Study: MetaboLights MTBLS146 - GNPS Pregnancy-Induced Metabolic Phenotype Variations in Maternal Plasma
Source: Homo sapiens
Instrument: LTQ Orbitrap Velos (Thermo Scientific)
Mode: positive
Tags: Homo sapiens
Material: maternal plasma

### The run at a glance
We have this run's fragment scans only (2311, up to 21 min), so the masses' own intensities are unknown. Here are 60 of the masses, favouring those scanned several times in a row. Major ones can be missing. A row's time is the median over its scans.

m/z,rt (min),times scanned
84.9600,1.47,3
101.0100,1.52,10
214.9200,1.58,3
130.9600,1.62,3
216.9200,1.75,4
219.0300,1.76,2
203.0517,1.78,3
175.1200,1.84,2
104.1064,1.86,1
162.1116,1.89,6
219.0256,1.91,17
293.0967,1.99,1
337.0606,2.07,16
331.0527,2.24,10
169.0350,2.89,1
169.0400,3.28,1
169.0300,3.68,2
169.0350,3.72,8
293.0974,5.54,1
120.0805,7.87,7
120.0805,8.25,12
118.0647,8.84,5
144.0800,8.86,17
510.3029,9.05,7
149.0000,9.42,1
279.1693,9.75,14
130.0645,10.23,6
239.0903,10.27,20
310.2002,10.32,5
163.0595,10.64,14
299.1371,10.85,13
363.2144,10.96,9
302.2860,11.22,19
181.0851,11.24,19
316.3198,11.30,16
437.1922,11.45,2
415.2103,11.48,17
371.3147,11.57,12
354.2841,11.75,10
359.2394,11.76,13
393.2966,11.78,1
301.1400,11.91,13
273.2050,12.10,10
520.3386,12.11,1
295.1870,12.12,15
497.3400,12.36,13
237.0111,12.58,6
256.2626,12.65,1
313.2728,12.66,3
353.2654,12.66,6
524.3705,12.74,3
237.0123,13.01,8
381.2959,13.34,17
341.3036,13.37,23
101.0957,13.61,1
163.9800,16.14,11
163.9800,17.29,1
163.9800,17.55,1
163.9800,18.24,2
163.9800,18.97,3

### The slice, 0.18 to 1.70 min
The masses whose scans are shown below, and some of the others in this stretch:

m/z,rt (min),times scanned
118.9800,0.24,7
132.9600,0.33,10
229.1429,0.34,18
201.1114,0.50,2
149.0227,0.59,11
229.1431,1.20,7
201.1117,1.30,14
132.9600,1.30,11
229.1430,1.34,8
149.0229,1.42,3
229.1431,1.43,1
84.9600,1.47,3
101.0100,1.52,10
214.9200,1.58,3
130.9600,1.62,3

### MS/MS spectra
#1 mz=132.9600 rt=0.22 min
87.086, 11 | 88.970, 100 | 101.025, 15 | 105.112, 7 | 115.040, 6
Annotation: Likely inorganic or metal-containing ion. This scan alone may not settle the call.

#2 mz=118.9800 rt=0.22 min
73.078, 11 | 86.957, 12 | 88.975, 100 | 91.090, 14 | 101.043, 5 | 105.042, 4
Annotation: Likely inorganic or metal-containing ion. This scan alone may not settle the call.

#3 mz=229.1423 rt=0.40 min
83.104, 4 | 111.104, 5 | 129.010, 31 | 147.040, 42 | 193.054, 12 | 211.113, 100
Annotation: Tentative composition C12H21O4+. This scan alone may not settle the call. Some main peaks are unassigned, so the spectrum may be mixed.

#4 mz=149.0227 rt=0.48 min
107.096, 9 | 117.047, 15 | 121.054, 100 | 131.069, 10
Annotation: Tentative composition C8H5O3+. This scan alone may not settle the call. Some main peaks are unassigned, so the spectrum may be mixed.

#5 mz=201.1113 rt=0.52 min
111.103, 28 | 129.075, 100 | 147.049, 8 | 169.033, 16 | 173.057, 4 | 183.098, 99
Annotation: Tentative composition C10H17O4+. This scan alone may not settle the call.

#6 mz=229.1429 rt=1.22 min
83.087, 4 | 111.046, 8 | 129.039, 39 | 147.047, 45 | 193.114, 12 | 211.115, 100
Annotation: Tentative composition C12H21O4+. This scan alone may not settle the call. Some main peaks are unassigned, so the spectrum may be mixed.

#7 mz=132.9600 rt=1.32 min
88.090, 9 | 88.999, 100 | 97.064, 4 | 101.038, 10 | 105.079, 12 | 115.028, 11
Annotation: Likely inorganic or metal-containing ion. This scan alone may not settle the call.

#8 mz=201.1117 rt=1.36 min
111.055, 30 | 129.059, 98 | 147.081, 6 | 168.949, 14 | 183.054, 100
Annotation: Tentative composition C10H17O4+. This scan alone may not settle the call. Some main peaks are unassigned, so the spectrum may be mixed.

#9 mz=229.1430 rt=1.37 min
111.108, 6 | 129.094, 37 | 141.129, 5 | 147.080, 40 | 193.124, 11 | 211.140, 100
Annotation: Tentative composition C12H21O4+. Some main peaks are unassigned, so the spectrum may be mixed.

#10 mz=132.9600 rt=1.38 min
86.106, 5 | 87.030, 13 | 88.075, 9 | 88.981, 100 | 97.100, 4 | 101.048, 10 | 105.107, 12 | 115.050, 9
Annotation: Likely inorganic or metal-containing ion. This scan alone may not settle the call.

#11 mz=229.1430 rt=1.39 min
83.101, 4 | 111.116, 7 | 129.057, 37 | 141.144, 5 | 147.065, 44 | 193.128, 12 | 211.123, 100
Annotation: Tentative composition C12H21O4+. This scan alone may not settle the call. Some main peaks are unassigned, so the spectrum may be mixed.

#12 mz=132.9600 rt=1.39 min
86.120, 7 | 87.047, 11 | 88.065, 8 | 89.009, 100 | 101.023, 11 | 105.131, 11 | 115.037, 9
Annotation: Likely inorganic or metal-containing ion. This scan alone may not settle the call.

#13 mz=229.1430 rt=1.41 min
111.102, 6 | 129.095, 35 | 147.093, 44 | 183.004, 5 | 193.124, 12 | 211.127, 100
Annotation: Tentative composition C12H21O4+. This scan alone may not settle the call. Some main peaks are unassigned, so the spectrum may be mixed.

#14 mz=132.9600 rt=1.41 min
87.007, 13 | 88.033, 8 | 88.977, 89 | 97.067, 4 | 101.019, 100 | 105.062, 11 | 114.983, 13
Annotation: Likely inorganic or metal-containing ion. This scan alone may not settle the call.

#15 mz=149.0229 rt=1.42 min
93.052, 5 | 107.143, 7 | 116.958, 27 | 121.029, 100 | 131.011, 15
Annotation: Tentative composition C8H5O3+.
Peak formulas, by exact mass:
  121.029 C7H5O2+

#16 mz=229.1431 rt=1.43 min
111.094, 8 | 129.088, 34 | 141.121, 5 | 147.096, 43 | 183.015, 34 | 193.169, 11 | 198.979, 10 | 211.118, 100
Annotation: Tentative composition C12H21O4+. This scan alone may not settle the call. Some main peaks are unassigned, so the spectrum may be mixed.

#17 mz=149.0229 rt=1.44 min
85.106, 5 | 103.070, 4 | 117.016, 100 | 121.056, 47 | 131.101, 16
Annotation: Tentative composition C8H5O3+. This scan alone may not settle the call. Some main peaks are unassigned, so the spectrum may be mixed.

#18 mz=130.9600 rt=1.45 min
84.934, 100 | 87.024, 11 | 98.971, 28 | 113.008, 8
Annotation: Likely inorganic or metal-containing ion. This scan alone may not settle the call.

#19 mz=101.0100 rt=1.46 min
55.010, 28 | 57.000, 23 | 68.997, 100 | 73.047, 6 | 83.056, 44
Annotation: Likely inorganic or metal-containing ion. This scan alone may not settle the call.

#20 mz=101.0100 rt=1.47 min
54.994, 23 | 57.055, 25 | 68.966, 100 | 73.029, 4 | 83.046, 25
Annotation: Likely inorganic or metal-containing ion. This scan alone may not settle the call.

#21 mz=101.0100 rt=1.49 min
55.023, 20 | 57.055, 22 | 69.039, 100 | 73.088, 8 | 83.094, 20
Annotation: Likely inorganic or metal-containing ion. This scan alone may not settle the call.

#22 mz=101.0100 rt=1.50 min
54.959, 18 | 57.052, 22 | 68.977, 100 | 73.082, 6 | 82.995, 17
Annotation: Likely inorganic or metal-containing ion. This scan alone may not settle the call.

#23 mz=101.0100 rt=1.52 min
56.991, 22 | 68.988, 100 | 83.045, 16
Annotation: Likely inorganic or metal-containing ion. This scan alone may not settle the call.

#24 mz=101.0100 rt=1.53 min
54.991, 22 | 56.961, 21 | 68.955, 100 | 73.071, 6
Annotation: Likely inorganic or metal-containing ion. This scan alone may not settle the call.

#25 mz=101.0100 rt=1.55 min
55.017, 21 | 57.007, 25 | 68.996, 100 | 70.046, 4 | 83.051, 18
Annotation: Likely inorganic or metal-containing ion. This scan alone may not settle the call.

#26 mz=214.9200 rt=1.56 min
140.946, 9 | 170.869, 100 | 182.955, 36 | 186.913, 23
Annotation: Likely inorganic or metal-containing ion.

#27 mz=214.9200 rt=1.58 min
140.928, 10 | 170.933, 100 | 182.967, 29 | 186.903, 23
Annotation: Likely inorganic or metal-containing ion. This scan alone may not settle the call.

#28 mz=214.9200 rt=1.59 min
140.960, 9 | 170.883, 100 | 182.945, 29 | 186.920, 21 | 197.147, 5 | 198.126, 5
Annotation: Likely inorganic or metal-containing ion.

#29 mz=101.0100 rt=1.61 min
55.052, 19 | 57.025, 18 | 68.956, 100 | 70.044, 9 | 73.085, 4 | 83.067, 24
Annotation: Likely inorganic or metal-containing ion. This scan alone may not settle the call.

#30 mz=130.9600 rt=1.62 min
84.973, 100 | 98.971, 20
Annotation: Likely inorganic or metal-containing ion.

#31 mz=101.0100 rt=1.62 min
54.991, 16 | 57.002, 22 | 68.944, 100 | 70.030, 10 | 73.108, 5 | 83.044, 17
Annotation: Likely inorganic or metal-containing ion. This scan alone may not settle the call.

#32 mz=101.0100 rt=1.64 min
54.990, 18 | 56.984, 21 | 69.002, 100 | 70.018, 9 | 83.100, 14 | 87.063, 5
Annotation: Likely inorganic or metal-containing ion. This scan alone may not settle the call.

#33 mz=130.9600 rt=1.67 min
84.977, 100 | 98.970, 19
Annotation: Likely inorganic or metal-containing ion.

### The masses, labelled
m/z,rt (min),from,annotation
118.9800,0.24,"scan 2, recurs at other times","probably an inorganic or metal-containing ion (perhaps background, or a peak's tail)"
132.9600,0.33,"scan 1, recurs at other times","probably an inorganic or metal-containing ion (perhaps background, or a peak's tail)"
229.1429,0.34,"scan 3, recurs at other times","tentatively C12H21O4+ (the spectrum may be mixed) (perhaps background, or a peak's tail)"
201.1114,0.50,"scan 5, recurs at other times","tentatively C10H17O4+ (perhaps background, or a peak's tail)"
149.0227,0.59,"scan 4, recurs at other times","tentatively C8H5O3+ (the spectrum may be mixed) (perhaps background, or a peak's tail)"
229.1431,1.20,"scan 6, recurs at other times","tentatively C12H21O4+ (the spectrum may be mixed) (perhaps background, or a peak's tail)"
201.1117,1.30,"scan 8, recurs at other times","tentatively C10H17O4+ (the spectrum may be mixed) (perhaps background, or a peak's tail)"
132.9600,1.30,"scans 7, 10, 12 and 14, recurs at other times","probably an inorganic or metal-containing ion (perhaps background, or a peak's tail)"
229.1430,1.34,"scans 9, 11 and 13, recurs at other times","tentatively C12H21O4+ (the spectrum may be mixed) (perhaps background, or a peak's tail)"
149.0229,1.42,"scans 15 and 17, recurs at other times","tentatively C8H5O3+ (perhaps background, or a peak's tail)"
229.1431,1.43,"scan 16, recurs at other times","tentatively C12H21O4+ (the spectrum may be mixed) (perhaps background, or a peak's tail)"
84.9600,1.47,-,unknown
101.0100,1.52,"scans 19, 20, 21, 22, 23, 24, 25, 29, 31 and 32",probably an inorganic or metal-containing ion
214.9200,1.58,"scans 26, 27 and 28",probably an inorganic or metal-containing ion
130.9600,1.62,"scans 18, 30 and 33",probably an inorganic or metal-containing ion